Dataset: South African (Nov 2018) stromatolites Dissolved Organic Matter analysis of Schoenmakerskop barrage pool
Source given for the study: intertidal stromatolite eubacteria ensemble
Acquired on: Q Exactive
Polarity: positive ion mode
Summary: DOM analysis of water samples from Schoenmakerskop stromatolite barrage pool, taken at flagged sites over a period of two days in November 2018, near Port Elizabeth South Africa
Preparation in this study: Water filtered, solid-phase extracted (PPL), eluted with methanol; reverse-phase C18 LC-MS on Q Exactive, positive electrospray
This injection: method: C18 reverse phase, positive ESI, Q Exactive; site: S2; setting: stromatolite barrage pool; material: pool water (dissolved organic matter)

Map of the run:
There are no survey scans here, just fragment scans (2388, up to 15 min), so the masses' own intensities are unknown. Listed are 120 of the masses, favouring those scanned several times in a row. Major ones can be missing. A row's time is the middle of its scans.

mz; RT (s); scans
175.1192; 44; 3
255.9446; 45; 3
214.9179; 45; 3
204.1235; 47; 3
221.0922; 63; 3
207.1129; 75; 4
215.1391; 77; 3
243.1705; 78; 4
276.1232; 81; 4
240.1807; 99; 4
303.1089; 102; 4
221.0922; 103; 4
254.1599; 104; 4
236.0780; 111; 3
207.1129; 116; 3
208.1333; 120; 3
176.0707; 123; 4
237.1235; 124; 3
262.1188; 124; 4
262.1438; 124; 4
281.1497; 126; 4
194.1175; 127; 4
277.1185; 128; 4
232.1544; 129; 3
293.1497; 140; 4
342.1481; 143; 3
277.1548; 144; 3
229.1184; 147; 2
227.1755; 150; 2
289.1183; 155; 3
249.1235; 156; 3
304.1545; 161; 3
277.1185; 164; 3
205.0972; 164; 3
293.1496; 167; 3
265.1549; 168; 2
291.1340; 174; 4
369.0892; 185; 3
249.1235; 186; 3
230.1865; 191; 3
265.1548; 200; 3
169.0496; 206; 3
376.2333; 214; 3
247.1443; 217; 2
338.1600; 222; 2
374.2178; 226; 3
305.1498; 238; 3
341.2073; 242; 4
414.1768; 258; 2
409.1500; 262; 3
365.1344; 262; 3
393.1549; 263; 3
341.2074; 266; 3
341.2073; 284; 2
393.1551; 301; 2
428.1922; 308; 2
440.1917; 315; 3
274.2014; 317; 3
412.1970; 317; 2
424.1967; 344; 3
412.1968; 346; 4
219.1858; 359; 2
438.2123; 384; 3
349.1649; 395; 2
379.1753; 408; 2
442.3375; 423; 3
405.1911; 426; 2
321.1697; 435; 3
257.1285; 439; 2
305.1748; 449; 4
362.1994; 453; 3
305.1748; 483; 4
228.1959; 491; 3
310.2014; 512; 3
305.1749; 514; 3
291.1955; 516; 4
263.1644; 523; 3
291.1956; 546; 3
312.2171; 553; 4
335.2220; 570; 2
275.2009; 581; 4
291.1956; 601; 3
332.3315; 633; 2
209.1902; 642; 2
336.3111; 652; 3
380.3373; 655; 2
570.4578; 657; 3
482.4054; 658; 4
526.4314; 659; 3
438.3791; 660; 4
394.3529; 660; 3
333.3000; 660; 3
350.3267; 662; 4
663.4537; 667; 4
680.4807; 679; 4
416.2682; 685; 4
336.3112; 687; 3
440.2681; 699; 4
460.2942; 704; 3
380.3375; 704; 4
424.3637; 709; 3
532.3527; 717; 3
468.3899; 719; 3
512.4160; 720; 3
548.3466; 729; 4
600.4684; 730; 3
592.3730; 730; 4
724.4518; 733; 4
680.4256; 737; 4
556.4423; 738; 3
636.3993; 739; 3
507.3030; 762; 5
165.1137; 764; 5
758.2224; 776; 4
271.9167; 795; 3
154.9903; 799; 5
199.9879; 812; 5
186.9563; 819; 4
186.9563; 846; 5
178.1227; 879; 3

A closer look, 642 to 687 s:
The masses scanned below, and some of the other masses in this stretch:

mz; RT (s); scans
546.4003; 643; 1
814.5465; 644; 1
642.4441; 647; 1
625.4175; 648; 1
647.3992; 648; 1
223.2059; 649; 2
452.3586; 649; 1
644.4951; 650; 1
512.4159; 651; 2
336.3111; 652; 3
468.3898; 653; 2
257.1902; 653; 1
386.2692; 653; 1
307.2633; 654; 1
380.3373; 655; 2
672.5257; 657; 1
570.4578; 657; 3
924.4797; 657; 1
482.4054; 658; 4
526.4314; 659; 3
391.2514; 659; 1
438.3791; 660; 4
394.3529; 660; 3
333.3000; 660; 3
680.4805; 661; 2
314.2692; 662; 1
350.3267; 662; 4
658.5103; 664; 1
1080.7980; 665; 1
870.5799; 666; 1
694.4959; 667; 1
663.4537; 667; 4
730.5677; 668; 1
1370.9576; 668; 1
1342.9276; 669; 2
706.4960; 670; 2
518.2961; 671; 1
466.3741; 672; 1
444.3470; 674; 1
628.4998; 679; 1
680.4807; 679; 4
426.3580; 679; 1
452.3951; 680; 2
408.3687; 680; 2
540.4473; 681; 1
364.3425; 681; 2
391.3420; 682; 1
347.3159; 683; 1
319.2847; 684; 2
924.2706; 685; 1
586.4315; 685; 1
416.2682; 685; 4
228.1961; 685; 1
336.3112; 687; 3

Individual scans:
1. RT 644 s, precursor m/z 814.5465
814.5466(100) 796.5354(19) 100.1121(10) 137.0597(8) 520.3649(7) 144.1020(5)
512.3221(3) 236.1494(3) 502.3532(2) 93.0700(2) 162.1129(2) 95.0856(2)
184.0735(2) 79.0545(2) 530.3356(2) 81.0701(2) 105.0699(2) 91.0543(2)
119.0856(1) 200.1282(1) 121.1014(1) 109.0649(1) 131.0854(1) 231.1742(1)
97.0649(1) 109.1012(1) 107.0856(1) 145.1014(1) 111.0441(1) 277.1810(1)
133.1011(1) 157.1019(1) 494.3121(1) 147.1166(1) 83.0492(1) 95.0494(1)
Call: Ion formula probably C47H76NO10+.
Peak assignments:
  79.0545 = C6H7+
  81.0701 = C6H9+
  83.0492 = C5H7O+
  91.0543 = C7H7+
  93.0700 = C7H9+
  95.0494 = C6H7O+
  95.0856 = C7H11+
  97.0649 = C6H9O+
  105.0699 = C8H9+
  107.0856 = C8H11+
  109.0649 = C7H9O+
  109.1012 = C8H13+
  111.0441 = C6H7O2+
  119.0856 = C9H11+
  121.1014 = C9H13+
  131.0854 = C10H11+
  133.1011 = C10H13+
  137.0597 = C8H9O2+
  145.1014 = C11H13+
  147.1166 = C11H15+
  157.1019 = C12H13+
  162.1129 = C7H16NO3+
  200.1282 = C10H18NO3+
  231.1742 = C16H23O+
  236.1494 = C10H22NO5+
  494.3121 = C27H44NO7+
  502.3532 = C30H48NO5+
  512.3221 = C27H46NO8+
  796.5354 = C47H74NO9+ (loss of H2O)
  814.5466 = C47H76NO10+ (precursor)

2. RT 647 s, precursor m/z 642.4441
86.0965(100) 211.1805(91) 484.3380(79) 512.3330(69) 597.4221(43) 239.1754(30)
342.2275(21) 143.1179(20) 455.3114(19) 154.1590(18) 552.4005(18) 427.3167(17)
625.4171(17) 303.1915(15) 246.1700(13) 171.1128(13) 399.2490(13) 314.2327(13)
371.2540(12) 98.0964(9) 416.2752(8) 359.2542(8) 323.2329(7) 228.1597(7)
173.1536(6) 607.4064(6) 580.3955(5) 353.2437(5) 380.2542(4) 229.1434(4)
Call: C32H60N5O8+; most likely C32H56N4O8 as [M+NH4]+. No structure assigned. Class: Peptidomimetics.
Peak assignments:
  86.0965 = C5H12N+
  98.0964 = C6H12N+
  143.1179 = C7H15N2O+
  154.1590 = C10H20N+
  171.1128 = C8H15N2O2+
  173.1536 = C10H21O2+
  211.1805 = C12H23N2O+
  228.1597 = C12H22NO3+
  229.1434 = C12H21O4+
  239.1754 = C13H23N2O2+
  246.1700 = C12H24NO4+
  303.1915 = C14H27N2O5+
  314.2327 = C17H32NO4+
  323.2329 = C18H31N2O3+
  342.2275 = C18H32NO5+
  353.2437 = C19H33N2O4+
  359.2542 = C18H35N2O5+
  371.2540 = C19H35N2O5+
  380.2542 = C20H34N3O4+
  399.2490 = C20H35N2O6+
  416.2752 = C20H38N3O6+
  427.3167 = C23H43N2O5+
  455.3114 = C24H43N2O6+ (loss of C8H17N3O2)
  484.3380 = C25H46N3O6+ (loss of C7H14N2O2)
  512.3330 = C26H46N3O7+ (loss of C6H14N2O)
  552.4005 = C30H54N3O6+ (loss of C2H6N2O2)
  580.3955 = C31H54N3O7+ (loss of CH6N2O)
  597.4221 = C31H57N4O7+ (loss of CH3NO)
  607.4064 = C32H55N4O7+ (loss of H2O + NH3)
  625.4171 = C32H57N4O8+ (loss of NH3)

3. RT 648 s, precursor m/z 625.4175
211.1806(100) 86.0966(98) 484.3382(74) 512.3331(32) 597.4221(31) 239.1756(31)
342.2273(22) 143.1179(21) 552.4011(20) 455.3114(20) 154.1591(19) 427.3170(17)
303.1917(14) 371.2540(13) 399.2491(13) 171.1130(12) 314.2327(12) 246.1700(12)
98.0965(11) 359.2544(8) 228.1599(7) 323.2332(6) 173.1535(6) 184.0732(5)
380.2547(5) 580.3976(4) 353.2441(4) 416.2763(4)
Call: Comes out with scan 2, and the two masses fit one molecule, C32H56N4O8, as [M+NH4]+ there and [M+H]+ here. So this ion is probably C32H57N4O8+.
Peak assignments:
  86.0966 = C5H12N+
  98.0965 = C6H12N+
  143.1179 = C7H15N2O+
  154.1591 = C10H20N+
  171.1130 = C8H15N2O2+
  173.1535 = C10H21O2+
  211.1806 = C12H23N2O+
  228.1599 = C12H22NO3+
  239.1756 = C13H23N2O2+
  246.1700 = C12H24NO4+
  303.1917 = C14H27N2O5+
  314.2327 = C17H32NO4+
  323.2332 = C18H31N2O3+
  342.2273 = C18H32NO5+
  353.2441 = C19H33N2O4+
  359.2544 = C18H35N2O5+
  371.2540 = C19H35N2O5+
  380.2547 = C20H34N3O4+
  399.2491 = C20H35N2O6+
  416.2763 = C20H38N3O6+
  427.3170 = C23H43N2O5+ (loss of C9H14N2O3)
  455.3114 = C24H43N2O6+ (loss of C8H14N2O2)
  484.3382 = C25H46N3O6+ (loss of C7H11NO2)
  512.3331 = C26H46N3O7+ (loss of C6H11NO)
  552.4011 = C30H54N3O6+ (loss of C2H3NO2)
  597.4221 = C31H57N4O7+ (loss of CO)

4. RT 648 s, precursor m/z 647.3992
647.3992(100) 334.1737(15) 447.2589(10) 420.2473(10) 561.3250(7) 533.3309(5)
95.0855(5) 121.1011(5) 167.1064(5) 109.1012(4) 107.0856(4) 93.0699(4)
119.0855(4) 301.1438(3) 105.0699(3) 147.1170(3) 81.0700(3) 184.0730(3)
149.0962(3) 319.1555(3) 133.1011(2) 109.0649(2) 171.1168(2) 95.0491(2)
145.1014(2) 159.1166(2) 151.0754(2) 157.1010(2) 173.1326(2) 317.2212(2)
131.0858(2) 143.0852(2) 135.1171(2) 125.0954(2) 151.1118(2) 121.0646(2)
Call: Appears at about the same time as scan 2, and the two masses fit one molecule, C32H56N4O8, as [M+NH4]+ there and [M+Na]+ here. That would make the ion C32H56N4NaO8+.
Peak assignments:
  81.0700 = C6H9+
  93.0699 = C7H9+
  95.0491 = C6H7O+
  95.0855 = C7H11+
  105.0699 = C8H9+
  107.0856 = C8H11+
  109.0649 = C7H9O+
  109.1012 = C8H13+
  119.0855 = C9H11+
  121.0646 = C8H9O+
  121.1011 = C9H13+
  125.0954 = C8H13O+
  131.0858 = C10H11+
  133.1011 = C10H13+
  135.1171 = C10H15+
  143.0852 = C11H11+
  145.1014 = C11H13+
  147.1170 = C11H15+
  149.0962 = C10H13O+
  151.0754 = C9H11O2+
  151.1118 = C10H15O+
  157.1010 = C12H13+
  159.1166 = C12H15+
  167.1064 = C10H15O2+
  171.1168 = C13H15+
  173.1326 = C13H17+
  319.1555 = C19H19N4O+
  334.1737 = C15H25N3NaO4+
  420.2473 = C20H35N3NaO5+
  533.3309 = C26H46N4NaO6+ (loss of C6H10O2)
  561.3250 = C27H46N4NaO7+ (loss of C5H10O)
  647.3992 = C32H56N4NaO8+ (precursor)

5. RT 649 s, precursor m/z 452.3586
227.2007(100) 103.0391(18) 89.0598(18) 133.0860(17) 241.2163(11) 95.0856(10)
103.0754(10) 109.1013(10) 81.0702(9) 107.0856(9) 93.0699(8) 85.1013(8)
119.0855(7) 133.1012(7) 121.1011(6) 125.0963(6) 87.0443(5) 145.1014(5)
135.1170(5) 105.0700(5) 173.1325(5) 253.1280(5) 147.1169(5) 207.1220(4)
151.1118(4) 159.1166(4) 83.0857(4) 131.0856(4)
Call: C23H50NO7+; most likely C23H46O7 as [M+NH4]+. No structure assigned.
Peak assignments:
  81.0702 = C6H9+
  83.0857 = C6H11+
  85.1013 = C6H13+
  87.0443 = C4H7O2+
  89.0598 = C4H9O2+
  93.0699 = C7H9+
  95.0856 = C7H11+
  103.0391 = C4H7O3+
  103.0754 = C5H11O2+
  105.0700 = C8H9+
  107.0856 = C8H11+
  109.1013 = C8H13+
  119.0855 = C9H11+
  121.1011 = C9H13+
  125.0963 = C8H13O+
  131.0856 = C10H11+
  133.0860 = C6H13O3+
  133.1012 = C10H13+
  135.1170 = C10H15+
  145.1014 = C11H13+
  147.1169 = C11H15+
  151.1118 = C10H15O+
  159.1166 = C12H15+
  173.1325 = C13H17+
  207.1220 = C9H19O5+
  227.2007 = C14H27O2+
  241.2163 = C15H29O2+
  253.1280 = C10H21O7+ (loss of C13H29N)

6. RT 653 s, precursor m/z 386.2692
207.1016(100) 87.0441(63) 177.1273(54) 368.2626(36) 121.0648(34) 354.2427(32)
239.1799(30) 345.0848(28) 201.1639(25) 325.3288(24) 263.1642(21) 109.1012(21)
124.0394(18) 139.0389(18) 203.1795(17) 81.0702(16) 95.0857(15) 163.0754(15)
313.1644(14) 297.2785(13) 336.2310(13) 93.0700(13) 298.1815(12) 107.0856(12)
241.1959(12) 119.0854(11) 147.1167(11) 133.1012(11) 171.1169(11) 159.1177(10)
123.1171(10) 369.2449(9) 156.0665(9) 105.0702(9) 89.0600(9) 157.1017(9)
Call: Ion formula probably C24H36NO3+.
Peak assignments:
  81.0702 = C6H9+
  87.0441 = C4H7O2+
  93.0700 = C7H9+
  95.0857 = C7H11+
  105.0702 = C8H9+
  107.0856 = C8H11+
  109.1012 = C8H13+
  119.0854 = C9H11+
  121.0648 = C8H9O+
  123.1171 = C9H15+
  124.0394 = C6H6NO2+
  133.1012 = C10H13+
  139.0389 = C7H7O3+
  147.1167 = C11H15+
  157.1017 = C12H13+
  159.1177 = C12H15+
  163.0754 = C10H11O2+
  171.1169 = C13H15+
  177.1273 = C12H17O+
  201.1639 = C15H21+ (loss of C9H15NO3)
  203.1795 = C15H23+ (loss of C9H13NO3)
  207.1016 = C12H15O3+ (loss of C12H21N)
  239.1799 = C18H23+ (loss of C6H13NO3)
  241.1959 = C18H25+ (loss of C6H11NO3)
  263.1642 = C16H23O3+ (loss of C8H13N)
  354.2427 = C23H32NO2+ (loss of CH4O)

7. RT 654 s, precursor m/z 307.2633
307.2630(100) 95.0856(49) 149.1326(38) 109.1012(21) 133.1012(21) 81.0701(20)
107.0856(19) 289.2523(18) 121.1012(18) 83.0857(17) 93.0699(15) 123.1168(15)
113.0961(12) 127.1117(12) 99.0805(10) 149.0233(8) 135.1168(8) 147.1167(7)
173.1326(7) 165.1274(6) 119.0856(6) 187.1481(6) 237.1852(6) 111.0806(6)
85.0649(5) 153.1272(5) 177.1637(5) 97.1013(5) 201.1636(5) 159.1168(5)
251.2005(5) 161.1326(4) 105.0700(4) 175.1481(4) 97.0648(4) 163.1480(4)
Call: C20H35O2+; most likely C20H34O2 as [M+H]+. No structure assigned.
Peak assignments:
  81.0701 = C6H9+
  83.0857 = C6H11+
  85.0649 = C5H9O+
  93.0699 = C7H9+
  95.0856 = C7H11+
  97.0648 = C6H9O+
  97.1013 = C7H13+
  99.0805 = C6H11O+
  105.0700 = C8H9+
  107.0856 = C8H11+
  109.1012 = C8H13+ (loss of C12H22O2)
  111.0806 = C7H11O+ (loss of C13H24O)
  113.0961 = C7H13O+ (loss of C13H22O)
  119.0856 = C9H11+ (loss of C11H24O2)
  121.1012 = C9H13+ (loss of C11H22O2)
  123.1168 = C9H15+ (loss of C11H20O2)
  127.1117 = C8H15O+ (loss of C12H20O)
  133.1012 = C10H13+ (loss of C10H22O2)
  135.1168 = C10H15+ (loss of C10H20O2)
  147.1167 = C11H15+ (loss of C9H20O2)
  149.1326 = C11H17+ (loss of C9H18O2)
  153.1272 = C10H17O+ (loss of C10H18O)
  159.1168 = C12H15+
  161.1326 = C12H17+ (loss of C8H18O2)
  163.1480 = C12H19+ (loss of C8H16O2)
  165.1274 = C11H17O+ (loss of C9H18O)
  175.1481 = C13H19+ (loss of C7H16O2)
  177.1637 = C13H21+ (loss of C7H14O2)
  237.1852 = C15H25O2+ (loss of C5H10)
  251.2005 = C16H27O2+ (loss of C4H8)
  289.2523 = C20H33O+ (loss of H2O)
  307.2630 = C20H35O2+ (precursor)

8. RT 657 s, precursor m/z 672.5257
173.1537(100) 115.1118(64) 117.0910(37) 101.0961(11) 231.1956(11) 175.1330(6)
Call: C34H74NO11+; most likely C34H70O11 as [M+NH4]+. No structure assigned. Class: Organooxygen compounds.
Peak assignments:
  101.0961 = C6H13O+
  115.1118 = C7H15O+
  117.0910 = C6H13O2+
  173.1537 = C10H21O2+
  175.1330 = C9H19O3+
  231.1956 = C13H27O3+
Candidates for C34H70O11 [M+NH4]+, with the chance of each:
  CCCCOC(C)COC(C)COC(C)COC(C)COC(C)COC(C)COC(C)COC(C)COC(C)COC(C)CO: 0.15
  CCCCOCC(C)OCC(C)OCC(C)OCC(C)OCC(C)OCC(C)OCC(C)OCC(C)OCC(C)OCC(C)O (in silico): 0.12
  other: 0.73

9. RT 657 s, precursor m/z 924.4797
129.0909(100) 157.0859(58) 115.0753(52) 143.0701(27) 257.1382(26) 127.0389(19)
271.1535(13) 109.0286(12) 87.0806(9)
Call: Fragments with one fitting formula: 157.0859 C8H13O3+, 143.0701 C7H11O3+, 129.0909 C7H13O2+, 127.0389 C6H7O3+, 115.0753 C6H11O2+, 109.0286 C6H5O2+, 87.0806 C5H11O+.

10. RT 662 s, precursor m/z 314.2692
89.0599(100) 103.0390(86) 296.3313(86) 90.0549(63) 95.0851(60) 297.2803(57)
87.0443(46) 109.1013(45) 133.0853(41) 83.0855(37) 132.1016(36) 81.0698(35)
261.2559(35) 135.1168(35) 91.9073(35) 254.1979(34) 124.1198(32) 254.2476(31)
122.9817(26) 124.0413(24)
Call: C18H36NO3+; most likely C18H35NO3 as [M+H]+. No structure assigned.
Peak assignments:
  81.0698 = C6H9+
  83.0855 = C6H11+
  87.0443 = C4H7O2+
  90.0549 = C3H8NO2+
  95.0851 = C7H11+
  103.0390 = C4H7O3+
  109.1013 = C8H13+
  132.1016 = C6H14NO2+ (loss of C12H22O)
  135.1168 = C10H15+
  254.2476 = C16H32NO+ (loss of C2H4O2)

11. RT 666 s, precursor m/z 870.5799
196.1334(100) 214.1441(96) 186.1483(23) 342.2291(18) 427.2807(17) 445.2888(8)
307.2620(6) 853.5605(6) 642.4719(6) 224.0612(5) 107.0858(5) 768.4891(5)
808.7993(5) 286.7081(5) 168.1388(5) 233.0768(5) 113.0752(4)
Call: C44H80N5O12+; most likely C44H76N4O12 as [M+NH4]+. No structure assigned. Class: Peptidomimetics.
Peak assignments:
  107.0858 = C8H11+
  168.1388 = C10H18NO+
  186.1483 = C10H20NO2+
  196.1334 = C11H18NO2+
  214.1441 = C11H20NO3+
  233.0768 = C8H13N2O6+
  342.2291 = C19H28N5O+
  427.2807 = C22H39N2O6+
  445.2888 = C34H37+
  642.4719 = C39H64NO6+
Candidates for C44H76N4O12 [M+NH4]+, with the chance of each:
  Verticilide A1, CCCCCC1OC(=O)C(C)N(C)C(=O)C(CCCCC)OC(=O)C(C)N(C)C(=O)C(CCCCC)OC(=O)C(C)N(C)C(=O)C(CCCCC)OC(=O)C(C)N(C)C1=O: 0.47
  other: 0.53

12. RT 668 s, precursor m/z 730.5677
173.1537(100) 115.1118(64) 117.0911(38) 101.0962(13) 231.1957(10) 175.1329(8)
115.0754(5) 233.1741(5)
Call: C37H80NO12+; most likely C37H76O12 as [M+NH4]+. No structure assigned. Class: Organooxygen compounds.
Peak assignments:
  101.0962 = C6H13O+
  115.0754 = C6H11O2+
  115.1118 = C7H15O+
  117.0911 = C6H13O2+
  173.1537 = C10H21O2+
  175.1329 = C9H19O3+
  231.1957 = C13H27O3+
  233.1741 = C12H25O4+
Candidates for C37H76O12 [M+NH4]+, with the chance of each:
  CCCCOCC(C)OCC(C)OCC(C)OCC(C)OCC(C)OCC(C)OCC(C)OCC(C)OCC(C)OCC(C)OCC(C)O: 0.38
  CCCCOC(C)COC(C)COC(C)COC(C)COC(C)COC(C)COC(C)COC(C)COC(C)COC(C)COC(C)CO: 0.13
  CCCCOCCCOCCCOCCCOCCCOCCCOCCCOCCCOCCCOCCCOCCCOCCCO: 0.03
  other: 0.46

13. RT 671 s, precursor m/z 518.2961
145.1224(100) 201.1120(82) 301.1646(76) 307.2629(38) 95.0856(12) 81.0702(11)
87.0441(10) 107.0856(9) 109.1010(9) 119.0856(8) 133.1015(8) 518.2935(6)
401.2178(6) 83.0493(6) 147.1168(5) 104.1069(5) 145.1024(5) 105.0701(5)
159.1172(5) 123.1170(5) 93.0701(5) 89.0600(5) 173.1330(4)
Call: Ion formula probably C25H44NO10+.
Peak assignments:
  81.0702 = C6H9+
  83.0493 = C5H7O+
  87.0441 = C4H7O2+
  89.0600 = C4H9O2+
  93.0701 = C7H9+
  95.0856 = C7H11+
  105.0701 = C8H9+
  107.0856 = C8H11+
  109.1010 = C8H13+
  119.0856 = C9H11+
  123.1170 = C9H15+
  133.1015 = C10H13+
  145.1224 = C8H17O2+
  147.1168 = C11H15+
  159.1172 = C12H15+
  173.1330 = C13H17+
  201.1120 = C10H17O4+
  301.1646 = C15H25O6+
  307.2629 = C20H35O2+
  401.2178 = C20H33O8+ (loss of C5H11NO2)
  518.2935 = C25H44NO10+ (precursor)
Candidates for C25H40O10 [M+NH4]+, with the chance of each:
  CC(C)C1OC(=O)C(C(C)C)OC(=O)C(C(C)C)OC(=O)C(C(C)C)OC(=O)C(C(C)C)OC1=O (in silico): 0.16
  other: 0.84

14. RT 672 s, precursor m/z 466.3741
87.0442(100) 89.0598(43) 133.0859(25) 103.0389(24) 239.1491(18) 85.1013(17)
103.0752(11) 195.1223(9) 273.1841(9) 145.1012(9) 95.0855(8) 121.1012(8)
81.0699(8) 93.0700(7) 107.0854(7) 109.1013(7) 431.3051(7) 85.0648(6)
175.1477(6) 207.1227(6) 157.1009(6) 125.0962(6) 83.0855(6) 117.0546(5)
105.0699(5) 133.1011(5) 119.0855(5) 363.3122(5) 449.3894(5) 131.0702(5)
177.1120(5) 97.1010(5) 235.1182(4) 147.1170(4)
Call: C24H52NO7+; most likely C24H48O7 as [M+NH4]+. No structure assigned.
Peak assignments:
  81.0699 = C6H9+
  83.0855 = C6H11+
  85.0648 = C5H9O+
  85.1013 = C6H13+
  87.0442 = C4H7O2+
  93.0700 = C7H9+
  95.0855 = C7H11+
  97.1010 = C7H13+
  103.0389 = C4H7O3+
  103.0752 = C5H11O2+
  105.0699 = C8H9+
  107.0854 = C8H11+
  109.1013 = C8H13+
  117.0546 = C5H9O3+
  119.0855 = C9H11+
  121.1012 = C9H13+
  125.0962 = C8H13O+
  131.0702 = C6H11O3+
  133.1011 = C10H13+
  145.1012 = C11H13+
  147.1170 = C11H15+
  157.1009 = C12H13+
  175.1477 = C13H19+
  195.1223 = C8H19O5+
  207.1227 = C9H19O5+
  235.1182 = C10H19O6+
  239.1491 = C10H23O6+
Candidates for C24H48O7 [M+NH4]+, with the chance of each:
  CCCCCCCCCCCCOCCOCCOCCOCCOCCC(=O)OC: 0.10
  CCCCCCCCCCCCOCCOCCOCCOCCOCCOC(C)=O: 0.05
  other: 0.85

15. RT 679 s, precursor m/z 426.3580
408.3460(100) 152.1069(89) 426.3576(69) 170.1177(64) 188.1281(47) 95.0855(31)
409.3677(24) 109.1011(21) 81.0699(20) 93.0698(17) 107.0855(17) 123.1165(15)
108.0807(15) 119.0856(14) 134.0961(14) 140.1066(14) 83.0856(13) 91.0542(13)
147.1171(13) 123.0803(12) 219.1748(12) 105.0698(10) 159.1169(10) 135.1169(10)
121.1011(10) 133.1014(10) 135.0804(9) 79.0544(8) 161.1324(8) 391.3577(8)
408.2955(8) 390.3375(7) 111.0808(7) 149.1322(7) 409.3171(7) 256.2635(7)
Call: The ion is C25H48NO4+.
Peak assignments:
  79.0544 = C6H7+
  81.0699 = C6H9+
  83.0856 = C6H11+
  91.0542 = C7H7+
  93.0698 = C7H9+
  95.0855 = C7H11+
  105.0698 = C8H9+
  107.0855 = C8H11+
  108.0807 = C7H10N+
  109.1011 = C8H13+
  111.0808 = C7H11O+
  119.0856 = C9H11+
  121.1011 = C9H13+
  123.0803 = C8H11O+
  123.1165 = C9H15+
  133.1014 = C10H13+
  134.0961 = C9H12N+
  135.0804 = C9H11O+
  135.1169 = C10H15+
  140.1066 = C8H14NO+
  147.1171 = C11H15+
  149.1322 = C11H17+
  152.1069 = C9H14NO+
  159.1169 = C12H15+
  161.1324 = C12H17+
  170.1177 = C9H16NO2+
  188.1281 = C9H18NO3+
  219.1748 = C15H23O+
  256.2635 = C16H34NO+ (loss of C9H14O3)
  390.3375 = C25H44NO2+ (loss of 2 H2O)
  408.3460 = C25H46NO3+ (loss of H2O)
  426.3576 = C25H48NO4+ (precursor)

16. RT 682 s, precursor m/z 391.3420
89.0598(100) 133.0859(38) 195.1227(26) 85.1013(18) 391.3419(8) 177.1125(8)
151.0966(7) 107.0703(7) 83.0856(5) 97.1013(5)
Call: The ion is C22H47O5+. Class: Organooxygen compounds.
Peak assignments:
  83.0856 = C6H11+
  85.1013 = C6H13+
  97.1013 = C7H13+
  107.0703 = C4H11O3+
  151.0966 = C6H15O4+
  195.1227 = C8H19O5+ (loss of C14H28)
  391.3419 = C22H47O5+ (precursor)

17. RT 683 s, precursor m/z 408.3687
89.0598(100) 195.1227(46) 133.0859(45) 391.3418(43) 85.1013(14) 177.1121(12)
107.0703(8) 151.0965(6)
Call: [M+NH4]+ of C22H46O5; a weak lead is 2-[2-[2-(2-tetradecoxyethoxy)ethoxy]ethoxy]ethanol, CCCCCCCCCCCCCCOCCOCCOCCOCCO or something close to it. Class: Organooxygen compounds.
Peak assignments:
  85.1013 = C6H13+
  107.0703 = C4H11O3+
  151.0965 = C6H15O4+
  195.1227 = C8H19O5+
  391.3418 = C22H47O5+ (loss of NH3)

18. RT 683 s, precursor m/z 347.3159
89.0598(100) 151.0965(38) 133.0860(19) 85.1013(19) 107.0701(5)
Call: The ion is C20H43O4+. Class: Organooxygen compounds.
Peak assignments:
  85.1013 = C6H13+
  107.0701 = C4H11O3+
  151.0965 = C6H15O4+ (loss of C14H28)

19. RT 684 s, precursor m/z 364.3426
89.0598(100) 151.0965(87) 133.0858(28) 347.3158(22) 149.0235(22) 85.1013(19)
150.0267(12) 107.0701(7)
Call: [M+NH4]+ of C20H42O4; a weak lead is 2-[2-(2-tetradecoxyethoxy)ethoxy]ethanol, CCCCCCCCCCCCCCOCCOCCOCCO or something close to it. Class: Organooxygen compounds.
Peak assignments:
  85.1013 = C6H13+
  107.0701 = C4H11O3+
  151.0965 = C6H15O4+
  347.3158 = C20H43O4+ (loss of NH3)

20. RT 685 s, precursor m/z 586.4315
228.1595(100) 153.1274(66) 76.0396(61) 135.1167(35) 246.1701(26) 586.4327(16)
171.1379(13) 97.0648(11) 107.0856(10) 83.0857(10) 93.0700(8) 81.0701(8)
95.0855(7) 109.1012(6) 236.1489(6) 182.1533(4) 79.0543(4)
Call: C32H60NO8+; most likely C32H59NO8 as [M+H]+. No structure assigned. Class: Carboxylic acids and derivatives.
Peak assignments:
  76.0396 = C2H6NO2+
  79.0543 = C6H7+
  81.0701 = C6H9+
  83.0857 = C6H11+
  93.0700 = C7H9+
  95.0855 = C7H11+
  97.0648 = C6H9O+
  107.0856 = C8H11+
  109.1012 = C8H13+
  135.1167 = C10H15+
  153.1274 = C10H17O+
  171.1379 = C10H19O2+
  182.1533 = C11H20NO+
  228.1595 = C12H22NO3+
  236.1489 = C10H22NO5+
  246.1701 = C12H24NO4+
  586.4327 = C32H60NO8+ (precursor)

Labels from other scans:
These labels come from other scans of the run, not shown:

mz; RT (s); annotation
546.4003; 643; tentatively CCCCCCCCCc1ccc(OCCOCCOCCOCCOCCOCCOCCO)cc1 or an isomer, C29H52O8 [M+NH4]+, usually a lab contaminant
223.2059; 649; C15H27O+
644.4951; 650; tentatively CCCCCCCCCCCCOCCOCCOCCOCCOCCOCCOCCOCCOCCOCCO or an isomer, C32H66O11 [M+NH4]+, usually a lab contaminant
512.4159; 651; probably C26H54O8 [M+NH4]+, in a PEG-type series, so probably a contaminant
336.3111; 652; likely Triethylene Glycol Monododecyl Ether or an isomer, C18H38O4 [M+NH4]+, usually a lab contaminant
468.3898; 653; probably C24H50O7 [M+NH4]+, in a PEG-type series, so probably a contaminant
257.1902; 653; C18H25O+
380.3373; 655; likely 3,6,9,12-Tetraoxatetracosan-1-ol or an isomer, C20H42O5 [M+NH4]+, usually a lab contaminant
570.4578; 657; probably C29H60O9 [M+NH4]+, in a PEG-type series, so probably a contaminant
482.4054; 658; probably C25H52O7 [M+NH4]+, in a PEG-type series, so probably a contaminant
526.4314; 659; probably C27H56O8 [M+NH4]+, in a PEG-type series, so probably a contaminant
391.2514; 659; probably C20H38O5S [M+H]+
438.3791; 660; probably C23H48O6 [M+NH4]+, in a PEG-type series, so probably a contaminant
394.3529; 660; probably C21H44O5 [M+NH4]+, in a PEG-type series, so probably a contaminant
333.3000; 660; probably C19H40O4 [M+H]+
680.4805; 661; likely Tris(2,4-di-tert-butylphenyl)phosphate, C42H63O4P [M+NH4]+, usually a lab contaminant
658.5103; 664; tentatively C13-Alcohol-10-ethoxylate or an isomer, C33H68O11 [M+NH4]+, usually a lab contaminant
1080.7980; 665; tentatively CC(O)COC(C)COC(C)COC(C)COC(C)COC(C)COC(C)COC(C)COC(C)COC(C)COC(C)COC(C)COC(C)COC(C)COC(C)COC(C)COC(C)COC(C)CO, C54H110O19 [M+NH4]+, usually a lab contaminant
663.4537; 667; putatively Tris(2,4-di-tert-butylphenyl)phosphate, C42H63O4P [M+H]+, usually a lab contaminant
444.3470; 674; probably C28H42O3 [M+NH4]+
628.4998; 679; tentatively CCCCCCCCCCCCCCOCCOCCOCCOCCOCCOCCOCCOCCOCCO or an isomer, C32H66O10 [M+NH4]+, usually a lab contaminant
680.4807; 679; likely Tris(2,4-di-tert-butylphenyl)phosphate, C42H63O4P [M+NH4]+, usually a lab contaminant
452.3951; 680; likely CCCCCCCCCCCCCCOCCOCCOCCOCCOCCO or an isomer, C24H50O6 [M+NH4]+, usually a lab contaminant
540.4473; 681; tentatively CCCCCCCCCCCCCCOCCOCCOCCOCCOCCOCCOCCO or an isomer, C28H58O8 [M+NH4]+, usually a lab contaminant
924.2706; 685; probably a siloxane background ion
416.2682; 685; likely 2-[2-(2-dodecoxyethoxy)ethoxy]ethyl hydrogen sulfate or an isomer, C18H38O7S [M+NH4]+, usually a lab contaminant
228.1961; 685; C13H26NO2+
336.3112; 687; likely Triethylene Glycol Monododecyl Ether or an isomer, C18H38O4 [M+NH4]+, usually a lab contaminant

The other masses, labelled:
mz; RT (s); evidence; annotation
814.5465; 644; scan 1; tentatively C47H76NO10+
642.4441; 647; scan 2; probably C32H56N4O8 [M+NH4]+
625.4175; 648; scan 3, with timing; probably [M+H]+ of the molecule that gives 642.4441 (C32H56N4O8)
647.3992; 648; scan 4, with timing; probably [M+Na]+ of the molecule that gives 642.4441 (C32H56N4O8)
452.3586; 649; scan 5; probably C23H46O7 [M+NH4]+
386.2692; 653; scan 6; tentatively C24H36NO3+
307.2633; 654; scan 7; probably C20H34O2 [M+H]+
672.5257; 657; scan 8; probably C34H70O11 [M+NH4]+, in a PEG-type series, so probably a contaminant
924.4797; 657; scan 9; unknown
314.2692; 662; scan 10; probably C18H35NO3 [M+H]+
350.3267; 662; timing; probably [M+NH4]+ of the molecule that gives 333.3000 (C19H40O4)
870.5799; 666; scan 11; probably C44H76N4O12 [M+NH4]+
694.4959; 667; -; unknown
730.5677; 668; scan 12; probably C37H76O12 [M+NH4]+
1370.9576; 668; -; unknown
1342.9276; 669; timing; probably [2M+NH4]+ of the molecule that gives 663.4537 (putatively Tris(2,4-di-tert-butylphenyl)phosphate), usually a lab contaminant
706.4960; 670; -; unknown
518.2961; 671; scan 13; tentatively C25H44NO10+
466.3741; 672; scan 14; probably C24H48O7 [M+NH4]+
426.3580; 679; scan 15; C25H48NO4+
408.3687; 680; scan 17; tentatively 2-[2-[2-(2-tetradecoxyethoxy)ethoxy]ethoxy]ethanol or an isomer, C22H46O5 [M+NH4]+, usually a lab contaminant
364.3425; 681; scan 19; tentatively 2-[2-(2-tetradecoxyethoxy)ethoxy]ethanol or an isomer, C20H42O4 [M+NH4]+, usually a lab contaminant
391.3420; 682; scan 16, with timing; probably [M+H]+ of the molecule that gives 408.3687 (C22H46O5), usually a lab contaminant
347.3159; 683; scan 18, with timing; probably [M+H]+ of the molecule that gives 364.3425 (tentatively 2-[2-(2-tetradecoxyethoxy)ethoxy]ethanol or an isomer), usually a lab contaminant
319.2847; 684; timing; probably [M+H]+ of the molecule that gives 336.3112 (likely Triethylene Glycol Monododecyl Ether or an isomer), usually a lab contaminant
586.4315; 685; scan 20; probably C32H59NO8 [M+H]+

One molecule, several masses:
- At 647 s, 3 masses probably come from one molecule, C32H56N4O8: 642.4441 [M+NH4]+, 625.4175 [M+H]+ and 647.3992 [M+Na]+.
- At 660 s, 2 masses probably come from one molecule, C19H40O4: 333.3000 [M+H]+ and 350.3267 [M+NH4]+.
- At 667 s, 2 masses probably come from one molecule, putatively Tris(2,4-di-tert-butylphenyl)phosphate (C42H63O4P), usually a lab contaminant: 663.4537 [M+H]+ and 1342.9276 [2M+NH4]+.
- At 680 s, 2 masses probably come from one molecule, tentatively 2-[2-[2-(2-tetradecoxyethoxy)ethoxy]ethoxy]ethanol or an isomer (C22H46O5), usually a lab contaminant: 408.3687 [M+NH4]+ and 391.3420 [M+H]+.
- At 681 s, 2 masses probably come from one molecule, tentatively 2-[2-(2-tetradecoxyethoxy)ethoxy]ethanol or an isomer (C20H42O4), usually a lab contaminant: 364.3425 [M+NH4]+ and 347.3159 [M+H]+.
- At 687 s, 2 masses probably come from one molecule, likely Triethylene Glycol Monododecyl Ether or an isomer (C18H38O4), usually a lab contaminant: 336.3112 [M+NH4]+ and 319.2847 [M+H]+.